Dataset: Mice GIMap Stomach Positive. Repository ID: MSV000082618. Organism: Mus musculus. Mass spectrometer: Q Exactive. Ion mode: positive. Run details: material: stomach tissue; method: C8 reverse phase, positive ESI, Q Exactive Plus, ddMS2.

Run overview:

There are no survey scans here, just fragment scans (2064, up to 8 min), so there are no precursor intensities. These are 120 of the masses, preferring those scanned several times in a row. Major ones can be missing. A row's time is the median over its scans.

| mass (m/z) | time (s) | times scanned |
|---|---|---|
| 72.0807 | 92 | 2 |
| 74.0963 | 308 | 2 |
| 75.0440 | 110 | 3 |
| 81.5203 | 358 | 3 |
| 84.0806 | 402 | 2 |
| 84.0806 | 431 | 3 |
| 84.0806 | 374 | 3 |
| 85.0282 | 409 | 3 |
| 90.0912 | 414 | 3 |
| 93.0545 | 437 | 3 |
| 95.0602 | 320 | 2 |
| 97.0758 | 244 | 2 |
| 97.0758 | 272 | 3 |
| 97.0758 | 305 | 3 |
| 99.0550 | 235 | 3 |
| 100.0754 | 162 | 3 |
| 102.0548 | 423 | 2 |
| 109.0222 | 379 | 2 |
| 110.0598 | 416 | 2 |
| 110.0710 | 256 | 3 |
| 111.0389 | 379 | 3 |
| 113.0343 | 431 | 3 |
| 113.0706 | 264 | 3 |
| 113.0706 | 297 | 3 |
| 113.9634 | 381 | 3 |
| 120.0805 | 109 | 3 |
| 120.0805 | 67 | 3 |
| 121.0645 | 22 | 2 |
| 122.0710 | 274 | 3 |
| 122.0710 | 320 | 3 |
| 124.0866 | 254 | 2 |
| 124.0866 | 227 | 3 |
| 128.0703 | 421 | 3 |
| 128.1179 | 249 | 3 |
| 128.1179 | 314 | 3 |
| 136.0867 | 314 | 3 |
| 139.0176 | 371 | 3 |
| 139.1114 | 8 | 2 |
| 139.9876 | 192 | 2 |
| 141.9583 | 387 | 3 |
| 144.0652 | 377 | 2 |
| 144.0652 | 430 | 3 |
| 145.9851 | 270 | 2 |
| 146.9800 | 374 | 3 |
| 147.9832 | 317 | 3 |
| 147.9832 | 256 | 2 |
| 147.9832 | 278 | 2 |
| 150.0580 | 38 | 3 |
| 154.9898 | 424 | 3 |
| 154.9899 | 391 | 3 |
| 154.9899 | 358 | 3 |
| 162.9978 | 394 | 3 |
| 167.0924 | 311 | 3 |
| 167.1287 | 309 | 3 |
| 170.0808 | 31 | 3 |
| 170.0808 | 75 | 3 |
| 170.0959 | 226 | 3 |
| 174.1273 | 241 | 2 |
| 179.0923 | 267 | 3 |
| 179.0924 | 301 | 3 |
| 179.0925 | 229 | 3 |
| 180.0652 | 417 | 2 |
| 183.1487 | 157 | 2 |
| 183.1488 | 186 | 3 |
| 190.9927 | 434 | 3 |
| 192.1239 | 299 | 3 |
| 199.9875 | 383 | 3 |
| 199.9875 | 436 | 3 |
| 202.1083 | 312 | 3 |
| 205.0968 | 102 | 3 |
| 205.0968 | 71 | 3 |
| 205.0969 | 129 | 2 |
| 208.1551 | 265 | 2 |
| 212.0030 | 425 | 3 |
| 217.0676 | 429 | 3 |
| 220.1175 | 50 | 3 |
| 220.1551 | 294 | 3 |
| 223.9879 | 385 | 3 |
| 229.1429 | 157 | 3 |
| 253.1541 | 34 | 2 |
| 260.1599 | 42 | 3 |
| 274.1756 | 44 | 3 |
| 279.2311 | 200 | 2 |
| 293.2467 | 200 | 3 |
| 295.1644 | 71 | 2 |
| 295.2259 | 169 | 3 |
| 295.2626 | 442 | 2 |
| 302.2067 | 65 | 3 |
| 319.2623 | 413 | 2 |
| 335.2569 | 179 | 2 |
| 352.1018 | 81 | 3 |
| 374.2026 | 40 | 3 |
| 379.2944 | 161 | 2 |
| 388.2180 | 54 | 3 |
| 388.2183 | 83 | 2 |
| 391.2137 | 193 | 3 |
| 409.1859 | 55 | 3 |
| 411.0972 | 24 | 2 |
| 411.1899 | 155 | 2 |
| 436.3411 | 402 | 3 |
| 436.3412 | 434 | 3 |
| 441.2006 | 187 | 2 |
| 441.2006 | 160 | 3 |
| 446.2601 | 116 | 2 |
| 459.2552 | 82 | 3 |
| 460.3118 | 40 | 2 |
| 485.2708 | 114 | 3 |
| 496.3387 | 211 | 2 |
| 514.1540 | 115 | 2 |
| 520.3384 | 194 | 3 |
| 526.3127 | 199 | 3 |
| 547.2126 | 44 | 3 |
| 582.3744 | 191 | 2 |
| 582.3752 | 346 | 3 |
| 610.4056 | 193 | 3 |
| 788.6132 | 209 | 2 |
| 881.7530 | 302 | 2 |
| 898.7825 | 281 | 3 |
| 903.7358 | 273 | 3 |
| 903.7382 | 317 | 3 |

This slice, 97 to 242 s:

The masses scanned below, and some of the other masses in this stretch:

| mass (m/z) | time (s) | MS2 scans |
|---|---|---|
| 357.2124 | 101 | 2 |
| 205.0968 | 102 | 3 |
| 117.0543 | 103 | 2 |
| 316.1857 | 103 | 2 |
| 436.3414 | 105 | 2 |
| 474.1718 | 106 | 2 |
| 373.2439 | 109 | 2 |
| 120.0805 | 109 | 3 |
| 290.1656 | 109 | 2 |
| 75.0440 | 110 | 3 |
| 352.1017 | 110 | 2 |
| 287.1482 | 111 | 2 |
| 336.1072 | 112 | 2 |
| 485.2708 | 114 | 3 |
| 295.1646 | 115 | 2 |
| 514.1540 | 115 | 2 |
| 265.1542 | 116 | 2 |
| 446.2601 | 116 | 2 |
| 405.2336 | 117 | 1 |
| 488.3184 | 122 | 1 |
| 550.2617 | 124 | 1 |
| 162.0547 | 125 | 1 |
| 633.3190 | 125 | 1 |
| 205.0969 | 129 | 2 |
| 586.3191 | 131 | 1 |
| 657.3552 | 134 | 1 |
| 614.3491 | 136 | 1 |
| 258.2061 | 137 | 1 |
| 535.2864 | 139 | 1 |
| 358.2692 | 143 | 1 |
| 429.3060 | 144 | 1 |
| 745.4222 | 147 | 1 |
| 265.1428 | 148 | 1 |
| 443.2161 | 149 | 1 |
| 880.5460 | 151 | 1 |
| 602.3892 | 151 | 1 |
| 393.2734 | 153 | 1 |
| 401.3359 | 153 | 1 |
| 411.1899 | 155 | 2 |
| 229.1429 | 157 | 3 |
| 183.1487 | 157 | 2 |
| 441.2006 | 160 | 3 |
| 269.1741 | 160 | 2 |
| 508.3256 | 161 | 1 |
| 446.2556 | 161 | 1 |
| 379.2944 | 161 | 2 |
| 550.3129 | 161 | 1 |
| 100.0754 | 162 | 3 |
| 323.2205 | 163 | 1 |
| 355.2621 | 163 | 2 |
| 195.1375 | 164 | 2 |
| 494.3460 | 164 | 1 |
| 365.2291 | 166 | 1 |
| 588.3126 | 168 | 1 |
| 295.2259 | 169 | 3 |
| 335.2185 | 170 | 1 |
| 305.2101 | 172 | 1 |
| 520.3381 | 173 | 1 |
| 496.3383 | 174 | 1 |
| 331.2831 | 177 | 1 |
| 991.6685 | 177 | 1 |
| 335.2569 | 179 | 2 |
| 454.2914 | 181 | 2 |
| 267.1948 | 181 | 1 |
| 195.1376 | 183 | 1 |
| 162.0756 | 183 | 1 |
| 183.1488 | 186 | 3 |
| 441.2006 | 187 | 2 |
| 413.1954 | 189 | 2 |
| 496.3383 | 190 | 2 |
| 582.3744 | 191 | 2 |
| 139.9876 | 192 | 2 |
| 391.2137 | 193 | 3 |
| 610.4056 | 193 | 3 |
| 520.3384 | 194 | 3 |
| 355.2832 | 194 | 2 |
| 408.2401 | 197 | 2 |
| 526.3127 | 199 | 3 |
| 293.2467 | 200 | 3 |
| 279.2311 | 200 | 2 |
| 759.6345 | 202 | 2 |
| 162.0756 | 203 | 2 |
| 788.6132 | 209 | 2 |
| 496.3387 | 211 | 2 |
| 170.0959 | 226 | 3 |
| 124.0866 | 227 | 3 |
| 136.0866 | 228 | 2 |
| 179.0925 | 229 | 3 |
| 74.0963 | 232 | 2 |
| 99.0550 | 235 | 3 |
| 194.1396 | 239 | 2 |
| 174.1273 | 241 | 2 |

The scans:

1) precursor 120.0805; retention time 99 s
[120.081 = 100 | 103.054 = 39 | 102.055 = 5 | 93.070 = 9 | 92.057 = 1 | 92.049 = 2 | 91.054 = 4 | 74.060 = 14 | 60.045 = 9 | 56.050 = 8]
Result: The ion is C8H10N+. May be an in-source fragment.
Peak assignments:
  56.050: C3H6N+ loss of C5H4
  91.054: C7H7+ loss of CH3N
  92.049: C6H6N+ loss of C2H4
  93.070: C7H9+ loss of HCN
  103.054: C8H7+ loss of NH3
  120.081: C8H10N+ precursor

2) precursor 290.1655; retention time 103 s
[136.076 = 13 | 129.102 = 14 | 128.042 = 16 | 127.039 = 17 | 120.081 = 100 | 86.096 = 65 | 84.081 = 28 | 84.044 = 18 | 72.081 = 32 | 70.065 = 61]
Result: Small ions: 129.102 C6H13N2O+, 120.081 C8H10N+, 86.096 C5H12N+, 84.081 C5H10N+, 84.044 C4H6NO+, 72.081 C4H10N+, 70.065 C4H8N+. Often a marker: 120.081 (phenylalanine immonium), 86.096 (leucine or isoleucine immonium), 84.081 (lysine or pipecolate immonium); isomers are possible.

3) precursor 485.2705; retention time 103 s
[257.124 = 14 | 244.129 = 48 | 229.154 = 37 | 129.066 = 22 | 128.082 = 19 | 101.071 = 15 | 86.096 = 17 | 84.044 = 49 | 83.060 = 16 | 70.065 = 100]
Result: Ion C21H37N6O7+, likely [M+H]+ of C21H36N6O7; structure open. Class: Polypeptides.
Peak assignments:
  70.065: C4H8N+
  83.060: C4H7N2+
  84.044: C4H6NO+
  86.096: C5H12N+
  101.071: C4H9N2O+
  128.082: C5H10N3O+
  129.066: C5H9N2O2+
  229.154: C11H21N2O3+
  244.129: C10H18N3O4+
  257.124: C10H17N4O4+
Possible structures for C21H36N6O7 [M+H]+ (probability):
  CCC(C)C(NC(=O)C1CCCN1C(=O)C(CCC(N)=O)NC(=O)C(N)CCC(N)=O)C(=O)O (in silico) (0.11)
  CC(C)CC(NC(=O)C1CCCN1C(=O)C(CCC(N)=O)NC(=O)C(N)CCC(N)=O)C(=O)O (in silico) (0.06)
  other (0.83)

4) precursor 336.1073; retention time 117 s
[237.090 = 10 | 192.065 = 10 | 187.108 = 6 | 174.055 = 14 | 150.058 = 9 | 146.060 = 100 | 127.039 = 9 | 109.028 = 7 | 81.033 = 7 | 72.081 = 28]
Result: The ion is C16H18NO7+.
Peak assignments:
  72.081: C4H10N+
  81.033: C5H5O+
  109.028: C6H5O2+
  127.039: C6H7O3+
  146.060: C9H8NO+ loss of C7H10O6
  174.055: C10H8NO2+ loss of C6H10O5
  192.065: C10H10NO3+ loss of C6H8O4
Possible structures for C16H19NO8 [M+H-H2O]+ (probability):
  2-oxindole-3-acetyl-glucose, O=C(CC1C(=O)Nc2ccccc21)OC1OC(CO)C(O)C(O)C1O (0.08)
  O=C(CC1C(=O)Nc2ccccc21)OCC1OC(O)C(O)C(O)C1O (in silico) (0.05)
  other (0.87)

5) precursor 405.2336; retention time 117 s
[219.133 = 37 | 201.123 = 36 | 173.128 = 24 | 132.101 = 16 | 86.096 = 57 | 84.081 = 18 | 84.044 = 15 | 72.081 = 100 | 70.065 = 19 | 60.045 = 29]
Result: Ion C17H33N4O7+, likely [M+H]+ of C17H32N4O7; structure open. Class: Polypeptides.
Peak assignments:
  60.045: C2H6NO+
  70.065: C4H8N+
  72.081: C4H10N+
  84.044: C4H6NO+
  84.081: C5H10N+
  86.096: C5H12N+
  132.101: C6H14NO2+
  173.128: C8H17N2O2+
  201.123: C9H17N2O3+
  219.133: C9H19N2O4+ loss of C8H14N2O3
Possible structures for C17H32N4O7 [M+H]+ (probability):
  CC(C)CC(NC(=O)C(CO)NC(=O)C(CO)NC(=O)C(N)C(C)C)C(=O)O (in silico) (0.11)
  CCC(C)C(NC(=O)C(CO)NC(=O)C(CO)NC(=O)C(N)C(C)C)C(=O)O (in silico) (0.07)
  other (0.82)

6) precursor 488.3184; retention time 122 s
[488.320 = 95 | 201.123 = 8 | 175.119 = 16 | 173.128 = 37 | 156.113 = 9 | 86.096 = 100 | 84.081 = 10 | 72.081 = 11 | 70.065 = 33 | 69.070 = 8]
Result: Small ions: 173.128 C8H17N2O2+, 156.113 C7H14N3O+, 86.096 C5H12N+, 84.081 C5H10N+, 72.081 C4H10N+, 70.065 C4H8N+, 69.070 C5H9+. Often a marker: 86.096 (leucine or isoleucine immonium), 70.065 (proline immonium); isomers are possible.

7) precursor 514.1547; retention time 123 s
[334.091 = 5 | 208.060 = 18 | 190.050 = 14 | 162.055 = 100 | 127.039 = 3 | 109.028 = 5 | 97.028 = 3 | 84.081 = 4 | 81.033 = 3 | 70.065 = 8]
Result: The ion is C22H28NO13+.
Peak assignments:
  70.065: C4H8N+
  109.028: C6H5O2+
  162.055: C9H8NO2+
  190.050: C10H8NO3+
  208.060: C10H10NO4+
  334.091: C16H16NO7+ loss of C6H12O6

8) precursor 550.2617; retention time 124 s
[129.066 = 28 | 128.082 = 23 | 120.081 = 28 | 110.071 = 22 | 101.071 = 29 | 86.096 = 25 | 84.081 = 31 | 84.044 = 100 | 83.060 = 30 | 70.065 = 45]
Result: Ion C24H36N7O8+, likely [M+H]+ of C24H35N7O8; structure open. Class: Polypeptides.
Peak assignments:
  70.065: C4H8N+
  83.060: C4H7N2+
  84.044: C4H6NO+
  84.081: C5H10N+
  86.096: C5H12N+
  101.071: C4H9N2O+
  110.071: C5H8N3+
  120.081: C8H10N+
  128.082: C5H10N3O+
  129.066: C5H9N2O2+
Possible structures for C24H35N7O8 [M+H]+ (probability):
  NC(=O)CCC(N)C(=O)NC(CCC(N)=O)C(=O)NC(CCC(N)=O)C(=O)NC(Cc1ccccc1)C(=O)O (in silico) (0.22)
  other (0.78)

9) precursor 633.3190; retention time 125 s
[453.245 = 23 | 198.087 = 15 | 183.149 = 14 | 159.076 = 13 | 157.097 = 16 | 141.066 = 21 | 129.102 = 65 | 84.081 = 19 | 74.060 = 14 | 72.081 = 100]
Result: Small ions: 159.076 C6H11N2O3+, 157.097 C7H13N2O2+, 141.066 C6H9N2O2+, 129.102 C6H13N2O+, 84.081 C5H10N+, 74.060 C3H8NO+, 72.081 C4H10N+. Often a marker: 84.081 (lysine or pipecolate immonium); isomers are possible. Tentative formulas, best first: C25H45N8O11+ 0.49.

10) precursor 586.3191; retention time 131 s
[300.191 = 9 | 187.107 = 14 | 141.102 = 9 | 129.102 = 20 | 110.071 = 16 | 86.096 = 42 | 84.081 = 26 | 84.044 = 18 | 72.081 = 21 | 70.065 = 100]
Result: Ion C25H44N7O9+, likely [M+H]+ of C25H43N7O9; structure open. Class: Polypeptides.
Peak assignments:
  70.065: C4H8N+
  72.081: C4H10N+
  84.044: C4H6NO+
  84.081: C5H10N+
  86.096: C5H12N+
  110.071: C5H8N3+
  129.102: C6H13N2O+
  141.102: C7H13N2O+
  187.107: C8H15N2O3+
  300.191: C14H26N3O4+

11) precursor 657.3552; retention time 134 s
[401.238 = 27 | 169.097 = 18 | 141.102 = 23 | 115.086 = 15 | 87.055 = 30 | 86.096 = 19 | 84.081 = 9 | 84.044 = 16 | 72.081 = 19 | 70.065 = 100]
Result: Ion C28H49N8O10+, likely [M+H]+ of C28H48N8O10; structure open. Class: Polypeptides.
Peak assignments:
  70.065: C4H8N+
  72.081: C4H10N+
  84.044: C4H6NO+
  84.081: C5H10N+
  86.096: C5H12N+
  87.055: C3H7N2O+
  115.086: C5H11N2O+
  141.102: C7H13N2O+
  169.097: C8H13N2O2+

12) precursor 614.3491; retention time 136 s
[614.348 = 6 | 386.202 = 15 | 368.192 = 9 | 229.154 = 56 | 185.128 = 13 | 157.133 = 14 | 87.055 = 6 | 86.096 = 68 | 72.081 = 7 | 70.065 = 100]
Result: Ion C27H48N7O9+, likely [M+H]+ of C27H47N7O9; structure open. Class: Polypeptides.
Peak assignments:
  70.065: C4H8N+
  72.081: C4H10N+
  86.096: C5H12N+
  87.055: C3H7N2O+
  157.133: C8H17N2O+
  185.128: C9H17N2O2+
  229.154: C11H21N2O3+
  386.202: C16H28N5O6+
  614.348: C27H48N7O9+ precursor

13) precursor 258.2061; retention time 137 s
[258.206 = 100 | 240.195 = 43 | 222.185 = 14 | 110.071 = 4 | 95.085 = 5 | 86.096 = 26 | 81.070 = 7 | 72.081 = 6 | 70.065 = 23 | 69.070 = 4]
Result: The ion is C14H28NO3+. May be an in-source fragment.
Peak assignments:
  69.070: C5H9+ loss of C9H19NO3
  70.065: C4H8N+ loss of C10H20O3
  72.081: C4H10N+ loss of C10H18O3
  81.070: C6H9+ loss of C8H19NO3
  86.096: C5H12N+ loss of C9H16O3
  95.085: C7H11+ loss of C7H17NO3
  222.185: C14H24NO+ loss of 2 H2O
  240.195: C14H26NO2+ loss of H2O
  258.206: C14H28NO3+ precursor

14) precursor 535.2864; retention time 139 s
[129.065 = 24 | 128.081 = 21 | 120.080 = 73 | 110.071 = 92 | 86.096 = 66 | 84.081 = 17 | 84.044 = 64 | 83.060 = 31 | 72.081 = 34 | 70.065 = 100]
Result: Ion C25H39N6O7+, likely [M+H]+ of C25H38N6O7; structure open. Class: Polypeptides.
Peak assignments:
  70.065: C4H8N+
  72.081: C4H10N+
  83.060: C4H7N2+
  84.044: C4H6NO+
  84.081: C5H10N+
  86.096: C5H12N+
  110.071: C5H8N3+
  120.080: C8H10N+
  128.081: C5H10N3O+
  129.065: C5H9N2O2+
Possible structures for C25H38N6O7 [M+H]+ (probability):
  CCC(C)C(NC(=O)C(Cc1ccccc1)NC(=O)C(CCC(N)=O)NC(=O)C(N)CCC(N)=O)C(=O)O (in silico) (0.07)
  CC(C)CC(NC(=O)C(Cc1ccccc1)NC(=O)C(CCC(N)=O)NC(=O)C(N)CCC(N)=O)C(=O)O (in silico) (0.07)
  other (0.86)

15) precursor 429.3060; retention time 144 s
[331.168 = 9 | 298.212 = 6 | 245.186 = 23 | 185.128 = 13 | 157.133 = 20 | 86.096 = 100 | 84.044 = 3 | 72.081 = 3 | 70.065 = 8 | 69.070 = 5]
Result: Ion C21H41N4O5+, likely [M+H]+ of C21H40N4O5; structure open. Class: Polypeptides.
Peak assignments:
  69.070: C5H9+
  70.065: C4H8N+
  86.096: C5H12N+
  157.133: C8H17N2O+
  185.128: C9H17N2O2+
  245.186: C12H25N2O3+ loss of C9H16N2O2
  298.212: C15H28N3O3+ loss of C6H13NO2

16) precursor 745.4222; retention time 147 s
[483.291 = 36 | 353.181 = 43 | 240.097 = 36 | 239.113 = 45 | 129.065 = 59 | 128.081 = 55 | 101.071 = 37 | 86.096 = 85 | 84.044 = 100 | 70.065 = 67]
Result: Ion C36H57N8O9+, likely [M+H]+ of C36H56N8O9; structure open. Class: Polypeptides.
Peak assignments:
  70.065: C4H8N+
  84.044: C4H6NO+
  86.096: C5H12N+
  101.071: C4H9N2O+
  128.081: C5H10N3O+
  129.065: C5H9N2O2+
  239.113: C10H15N4O3+
  240.097: C10H14N3O4+
  483.291: C22H39N6O6+

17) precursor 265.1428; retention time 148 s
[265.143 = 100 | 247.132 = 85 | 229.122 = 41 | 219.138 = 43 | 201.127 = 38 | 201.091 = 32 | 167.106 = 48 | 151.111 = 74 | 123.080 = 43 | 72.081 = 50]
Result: The ion is C15H21O4+.
Peak assignments:
  123.080: C8H11O+ loss of C7H10O3
  151.111: C10H15O+ loss of C5H6O3
  167.106: C10H15O2+ loss of C5H6O2
  201.091: C13H13O2+
  201.127: C14H17O+ loss of CH2O2 + H2O
  219.138: C14H19O2+ loss of CH2O2
  229.122: C15H17O2+ loss of 2 H2O
  247.132: C15H19O3+ loss of H2O
  265.143: C15H21O4+ precursor
Possible structures for C15H20O4 [M+H]+ (probability):
  C=C1C(=O)OCC1CC=C(C)CC1CC(C)C(=O)O1 (0.15)
  other (0.85)

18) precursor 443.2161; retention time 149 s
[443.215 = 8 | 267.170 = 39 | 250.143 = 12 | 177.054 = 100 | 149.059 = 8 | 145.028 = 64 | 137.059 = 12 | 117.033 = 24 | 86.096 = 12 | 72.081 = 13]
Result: The ion is C24H31N2O6+. Class: Cinnamic acids and derivatives.
Peak assignments:
  72.081: C4H10N+
  86.096: C5H12N+
  117.033: C8H5O+
  137.059: C8H9O2+
  145.028: C9H5O2+
  149.059: C9H9O2+
  177.054: C10H9O3+
  250.143: C14H20NO3+ loss of C10H11NO3
  267.170: C14H23N2O3+ loss of C10H8O3
  443.215: C24H31N2O6+ precursor

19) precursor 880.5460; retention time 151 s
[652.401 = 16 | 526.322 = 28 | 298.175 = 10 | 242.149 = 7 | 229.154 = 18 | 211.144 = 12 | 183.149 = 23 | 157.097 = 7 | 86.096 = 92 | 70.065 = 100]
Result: Ion C42H74N9O11+, likely [M+H]+ of C42H73N9O11; structure open. Class: Polypeptides.
Peak assignments:
  70.065: C4H8N+
  86.096: C5H12N+
  157.097: C7H13N2O2+
  183.149: C10H19N2O+
  211.144: C11H19N2O2+
  229.154: C11H21N2O3+
  242.149: C11H20N3O3+
  298.175: C14H24N3O4+
  652.401: C31H54N7O8+

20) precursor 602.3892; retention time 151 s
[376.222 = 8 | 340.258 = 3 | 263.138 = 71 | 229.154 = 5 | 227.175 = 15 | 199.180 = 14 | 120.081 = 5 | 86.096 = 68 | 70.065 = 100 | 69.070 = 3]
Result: Ion C32H52N5O6+, likely [M+H]+ of C32H51N5O6; structure open. Class: Polypeptides.
Peak assignments:
  70.065: C4H8N+
  86.096: C5H12N+
  120.081: C8H10N+
  199.180: C11H23N2O+
  227.175: C12H23N2O2+
  229.154: C11H21N2O3+
  263.138: C14H19N2O3+
  376.222: C20H30N3O4+

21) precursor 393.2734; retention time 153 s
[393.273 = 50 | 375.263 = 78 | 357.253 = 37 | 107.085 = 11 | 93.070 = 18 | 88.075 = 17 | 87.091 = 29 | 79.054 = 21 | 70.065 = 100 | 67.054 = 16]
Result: Ion C22H37N2O4+, likely [M+H]+ of C22H36N2O4; structure open.
Peak assignments:
  67.054: C5H7+
  70.065: C4H8N+
  79.054: C6H7+
  87.091: C4H11N2+
  88.075: C4H10NO+
  93.070: C7H9+
  107.085: C8H11+
  357.253: C22H33N2O2+ loss of 2 H2O
  375.263: C22H35N2O3+ loss of H2O
  393.273: C22H37N2O4+ precursor

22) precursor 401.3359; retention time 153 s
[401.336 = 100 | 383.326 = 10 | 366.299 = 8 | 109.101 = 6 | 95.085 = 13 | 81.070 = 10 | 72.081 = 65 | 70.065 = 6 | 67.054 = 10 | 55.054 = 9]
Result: Ion C22H45N2O4+, likely [M+H]+ of C22H44N2O4; structure open.
Peak assignments:
  55.054: C4H7+
  67.054: C5H7+
  70.065: C4H8N+
  72.081: C4H10N+
  81.070: C6H9+
  95.085: C7H11+
  109.101: C8H13+
  366.299: C22H40NO3+ loss of H2O + NH3
  383.326: C22H43N2O3+ loss of H2O
  401.336: C22H45N2O4+ precursor

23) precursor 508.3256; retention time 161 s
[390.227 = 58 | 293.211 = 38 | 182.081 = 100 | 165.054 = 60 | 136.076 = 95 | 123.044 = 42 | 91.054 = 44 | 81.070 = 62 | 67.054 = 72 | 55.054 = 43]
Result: Best ion formula, uncertain: C28H46NO7+.
Peak assignments:
  55.054: C4H7+
  67.054: C5H7+
  81.070: C6H9+
  91.054: C7H7+
  123.044: C7H7O2+
  136.076: C8H10NO+
  165.054: C9H9O3+
  182.081: C9H12NO3+
  293.211: C18H29O3+
  390.227: C22H32NO5+ loss of C6H14O2

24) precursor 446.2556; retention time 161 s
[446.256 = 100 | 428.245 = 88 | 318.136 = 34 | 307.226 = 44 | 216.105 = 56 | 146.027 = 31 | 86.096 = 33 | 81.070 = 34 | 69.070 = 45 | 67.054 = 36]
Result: Best ion formula, uncertain: C22H40NO6S+.
Peak assignments:
  67.054: C5H7+
  69.070: C5H9+
  81.070: C6H9+
  86.096: C5H12N+
  146.027: C5H8NO2S+
  216.105: C10H18NO2S+
  307.226: C19H31O3+ loss of C3H9NO3S
  318.136: C14H24NO5S+ loss of C8H16O
  428.245: C22H38NO5S+ loss of H2O
  446.256: C22H40NO6S+ precursor

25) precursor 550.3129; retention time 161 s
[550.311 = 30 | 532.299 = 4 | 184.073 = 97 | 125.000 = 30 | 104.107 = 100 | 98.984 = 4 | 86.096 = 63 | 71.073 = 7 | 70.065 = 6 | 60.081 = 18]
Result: The ion is C26H49NO9P+. Class: Glycerophospholipids.
Peak assignments:
  60.081: C3H10N+
  70.065: C4H8N+
  86.096: C5H12N+
  98.984: H4O4P+
  104.107: C5H14NO+
  125.000: C2H6O4P+
  184.073: C5H15NO4P+
  550.311: C26H49NO9P+ precursor

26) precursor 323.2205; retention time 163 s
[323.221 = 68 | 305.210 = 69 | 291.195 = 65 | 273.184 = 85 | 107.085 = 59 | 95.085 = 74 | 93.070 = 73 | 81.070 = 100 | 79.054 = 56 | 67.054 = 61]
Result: The ion is C19H31O4+.
Peak assignments:
  67.054: C5H7+
  79.054: C6H7+
  81.070: C6H9+
  93.070: C7H9+
  95.085: C7H11+
  107.085: C8H11+
  273.184: C18H25O2+
  291.195: C18H27O3+ loss of CH4O
  305.210: C19H29O3+ loss of H2O
  323.221: C19H31O4+ precursor

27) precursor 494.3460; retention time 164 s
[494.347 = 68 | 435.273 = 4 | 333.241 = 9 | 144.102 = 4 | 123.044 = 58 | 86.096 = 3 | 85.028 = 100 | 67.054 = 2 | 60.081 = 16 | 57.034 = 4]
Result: acylcarnitine; CAR 21:4;O2; C28H47NO6; [M+H]+.
Peak assignments:
  60.081: C3H10N+
  85.028: C4H5O2+
  123.044: C7H7O2+
  144.102: C7H14NO2+
  333.241: C21H33O3+ loss of C7H15NO3
  494.347: C28H48NO6+ precursor

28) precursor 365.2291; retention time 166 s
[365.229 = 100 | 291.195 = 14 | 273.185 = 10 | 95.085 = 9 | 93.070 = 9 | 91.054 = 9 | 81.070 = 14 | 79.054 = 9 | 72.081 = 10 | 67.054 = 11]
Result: Small ions: 95.085 C7H11+, 93.070 C7H9+, 91.054 C7H7+, 81.070 C6H9+, 79.054 C6H7+, 72.081 C4H10N+, 67.054 C5H7+. Often a marker: 91.054 (benzyl or tropylium); isomers are possible.

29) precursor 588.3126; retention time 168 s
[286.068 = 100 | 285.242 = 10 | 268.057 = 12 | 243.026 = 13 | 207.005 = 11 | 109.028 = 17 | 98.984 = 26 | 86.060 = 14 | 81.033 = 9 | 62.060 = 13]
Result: Best ion formula, uncertain: C25H51NO12P+.
Peak assignments:
  62.060: C2H8NO+
  81.033: C5H5O+
  86.060: C4H8NO+
  98.984: H4O4P+
  109.028: C6H5O2+
  207.005: C6H8O6P+
  243.026: C6H12O8P+
  268.057: C8H15NO7P+
  285.242: C17H33O3+
  286.068: C8H17NO8P+

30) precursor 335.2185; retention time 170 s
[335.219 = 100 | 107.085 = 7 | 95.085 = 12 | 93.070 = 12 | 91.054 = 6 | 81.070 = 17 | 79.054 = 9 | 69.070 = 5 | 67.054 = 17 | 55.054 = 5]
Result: Small ions: 107.085 C8H11+, 95.085 C7H11+, 93.070 C7H9+, 91.054 C7H7+, 81.070 C6H9+, 79.054 C6H7+, 69.070 C5H9+, 67.054 C5H7+, 55.054 C4H7+. Often a marker: 91.054 (benzyl or tropylium); isomers are possible.

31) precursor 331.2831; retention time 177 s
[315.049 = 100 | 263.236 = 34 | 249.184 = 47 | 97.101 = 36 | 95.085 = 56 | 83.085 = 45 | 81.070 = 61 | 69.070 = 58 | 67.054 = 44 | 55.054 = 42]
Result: The ion is C19H39O4+. Class: Fatty Acyls.
Peak assignments:
  55.054: C4H7+
  67.054: C5H7+
  69.070: C5H9+
  81.070: C6H9+
  83.085: C6H11+
  95.085: C7H11+
  97.101: C7H13+
  263.236: C18H31O+

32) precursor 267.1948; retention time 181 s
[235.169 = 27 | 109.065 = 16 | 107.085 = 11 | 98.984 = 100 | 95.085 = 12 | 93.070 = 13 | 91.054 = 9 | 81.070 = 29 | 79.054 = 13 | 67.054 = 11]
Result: The ion is C16H27O3+.
Peak assignments:
  67.054: C5H7+
  79.054: C6H7+ loss of C10H20O3
  81.070: C6H9+ loss of C10H18O3
  91.054: C7H7+ loss of C9H20O3
  93.070: C7H9+ loss of C9H18O3
  95.085: C7H11+ loss of C9H16O3
  107.085: C8H11+ loss of C8H16O3
  109.065: C7H9O+ loss of C9H18O2
  235.169: C15H23O2+ loss of CH4O

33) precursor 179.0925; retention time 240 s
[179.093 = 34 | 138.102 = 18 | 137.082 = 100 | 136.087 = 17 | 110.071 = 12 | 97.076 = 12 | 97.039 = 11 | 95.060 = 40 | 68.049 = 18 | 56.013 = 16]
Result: The ion is C8H11N4O+.
Peak assignments:
  56.013: C2H2NO+ loss of C6H9N3
  68.049: C4H6N+ loss of C4H5N3O
  95.060: C5H7N2+ loss of C3H4N2O
  97.039: C4H5N2O+ loss of C4H6N2
  97.076: C5H9N2+ loss of C3H2N2O
  110.071: C5H8N3+ loss of C3H3NO
  136.087: C7H10N3+ loss of HNCO
  137.082: C6H9N4+ loss of C2H2O
  179.093: C8H11N4O+ precursor

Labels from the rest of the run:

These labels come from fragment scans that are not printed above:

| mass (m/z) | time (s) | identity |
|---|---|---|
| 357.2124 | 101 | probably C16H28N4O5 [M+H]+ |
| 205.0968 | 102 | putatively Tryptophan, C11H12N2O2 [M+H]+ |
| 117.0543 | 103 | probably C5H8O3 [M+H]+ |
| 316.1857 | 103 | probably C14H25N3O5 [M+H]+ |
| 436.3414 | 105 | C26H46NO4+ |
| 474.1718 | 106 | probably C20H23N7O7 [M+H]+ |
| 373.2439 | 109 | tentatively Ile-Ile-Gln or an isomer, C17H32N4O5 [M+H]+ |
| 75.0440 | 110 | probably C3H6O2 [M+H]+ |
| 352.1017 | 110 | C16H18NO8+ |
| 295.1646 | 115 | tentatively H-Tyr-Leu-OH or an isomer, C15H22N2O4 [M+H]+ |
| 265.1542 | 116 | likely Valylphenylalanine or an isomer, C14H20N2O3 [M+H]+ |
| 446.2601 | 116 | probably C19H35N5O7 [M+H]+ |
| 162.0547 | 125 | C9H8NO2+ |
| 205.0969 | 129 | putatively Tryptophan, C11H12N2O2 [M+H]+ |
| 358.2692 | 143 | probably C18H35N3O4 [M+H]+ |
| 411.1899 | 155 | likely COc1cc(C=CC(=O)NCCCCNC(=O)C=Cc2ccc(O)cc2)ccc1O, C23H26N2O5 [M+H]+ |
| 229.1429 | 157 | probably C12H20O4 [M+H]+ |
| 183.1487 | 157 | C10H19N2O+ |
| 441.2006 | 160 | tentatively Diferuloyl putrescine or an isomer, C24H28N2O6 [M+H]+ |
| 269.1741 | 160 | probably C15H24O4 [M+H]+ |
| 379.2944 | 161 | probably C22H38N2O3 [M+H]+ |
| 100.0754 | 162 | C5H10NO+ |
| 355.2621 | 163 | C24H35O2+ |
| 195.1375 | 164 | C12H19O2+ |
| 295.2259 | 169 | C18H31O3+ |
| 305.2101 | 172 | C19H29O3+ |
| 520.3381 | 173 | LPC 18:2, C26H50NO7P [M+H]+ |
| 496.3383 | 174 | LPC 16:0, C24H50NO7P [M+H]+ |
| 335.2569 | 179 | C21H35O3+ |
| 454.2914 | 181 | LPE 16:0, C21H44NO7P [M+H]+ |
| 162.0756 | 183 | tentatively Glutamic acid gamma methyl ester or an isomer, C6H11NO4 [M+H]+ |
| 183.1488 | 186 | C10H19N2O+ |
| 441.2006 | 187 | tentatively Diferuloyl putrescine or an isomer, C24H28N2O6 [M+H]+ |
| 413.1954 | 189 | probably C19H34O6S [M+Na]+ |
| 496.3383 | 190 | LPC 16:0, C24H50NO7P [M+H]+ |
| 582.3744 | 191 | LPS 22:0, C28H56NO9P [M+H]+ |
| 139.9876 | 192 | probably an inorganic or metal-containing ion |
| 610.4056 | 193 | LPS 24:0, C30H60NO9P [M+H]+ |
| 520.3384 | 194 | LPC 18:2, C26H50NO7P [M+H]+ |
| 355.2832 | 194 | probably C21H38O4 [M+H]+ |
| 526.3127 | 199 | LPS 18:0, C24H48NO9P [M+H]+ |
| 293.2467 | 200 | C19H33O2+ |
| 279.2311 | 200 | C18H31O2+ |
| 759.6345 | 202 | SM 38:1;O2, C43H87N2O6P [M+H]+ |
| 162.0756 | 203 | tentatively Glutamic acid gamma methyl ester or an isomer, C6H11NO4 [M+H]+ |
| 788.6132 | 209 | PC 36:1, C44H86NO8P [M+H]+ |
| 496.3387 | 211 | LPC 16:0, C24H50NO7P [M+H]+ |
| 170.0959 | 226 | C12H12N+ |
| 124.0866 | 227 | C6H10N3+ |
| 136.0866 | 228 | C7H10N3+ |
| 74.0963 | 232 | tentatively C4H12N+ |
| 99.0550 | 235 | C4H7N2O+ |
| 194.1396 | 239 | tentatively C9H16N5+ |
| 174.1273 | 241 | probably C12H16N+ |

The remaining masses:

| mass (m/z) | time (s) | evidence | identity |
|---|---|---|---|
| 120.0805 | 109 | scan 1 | C8H10N+ |
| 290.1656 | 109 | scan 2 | not assigned |
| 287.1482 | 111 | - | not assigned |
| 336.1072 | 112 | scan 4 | C16H18NO7+ |
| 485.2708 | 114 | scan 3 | probably C21H36N6O7 [M+H]+ |
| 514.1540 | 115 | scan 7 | C22H28NO13+ |
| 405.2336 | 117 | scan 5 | probably C17H32N4O7 [M+H]+ |
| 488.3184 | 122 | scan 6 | not assigned |
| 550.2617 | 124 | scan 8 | probably C24H35N7O8 [M+H]+ |
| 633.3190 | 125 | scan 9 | not assigned |
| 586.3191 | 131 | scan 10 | probably C25H43N7O9 [M+H]+ |
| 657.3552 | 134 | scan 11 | probably C28H48N8O10 [M+H]+ |
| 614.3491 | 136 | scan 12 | probably C27H47N7O9 [M+H]+ |
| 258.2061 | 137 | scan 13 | C14H28NO3+ |
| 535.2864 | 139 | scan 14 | probably C25H38N6O7 [M+H]+ |
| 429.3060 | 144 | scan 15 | probably C21H40N4O5 [M+H]+ |
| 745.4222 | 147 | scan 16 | probably C36H56N8O9 [M+H]+ |
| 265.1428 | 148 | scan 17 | C15H21O4+ |
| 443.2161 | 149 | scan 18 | C24H31N2O6+ |
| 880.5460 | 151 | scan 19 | probably C42H73N9O11 [M+H]+ |
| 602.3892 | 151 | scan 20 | probably C32H51N5O6 [M+H]+ |
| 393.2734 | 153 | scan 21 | probably C22H36N2O4 [M+H]+ |
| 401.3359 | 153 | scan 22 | probably C22H44N2O4 [M+H]+ |
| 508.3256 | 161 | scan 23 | tentatively C28H46NO7+ |
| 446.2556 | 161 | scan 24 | tentatively C22H40NO6S+ |
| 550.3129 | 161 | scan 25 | C26H49NO9P+ |
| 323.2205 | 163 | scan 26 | C19H31O4+ |
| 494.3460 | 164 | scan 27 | CAR 21:4;O2, C28H47NO6 [M+H]+ |
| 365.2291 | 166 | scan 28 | not assigned |
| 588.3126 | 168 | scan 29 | tentatively C25H51NO12P+ |
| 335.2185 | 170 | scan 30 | not assigned |
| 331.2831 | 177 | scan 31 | C19H39O4+ |
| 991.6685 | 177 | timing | probably [2M+H]+ of the molecule that gives 496.3383 (LPC 16:0) |
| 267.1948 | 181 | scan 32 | C16H27O3+ |
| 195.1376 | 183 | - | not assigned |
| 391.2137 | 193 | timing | probably [M+H]+ of the molecule that gives 413.1954 (C19H34O6S) |
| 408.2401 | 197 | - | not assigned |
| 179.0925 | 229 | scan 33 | C8H11N4O+ |

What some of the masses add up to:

- At 174 s, 2 masses probably come from one molecule, LPC 16:0 (C24H50NO7P): 496.3383 [M+H]+ and 991.6685 [2M+H]+.
- At 189 s, 2 masses probably come from one molecule, C19H34O6S: 413.1954 [M+Na]+ and 391.2137 [M+H]+.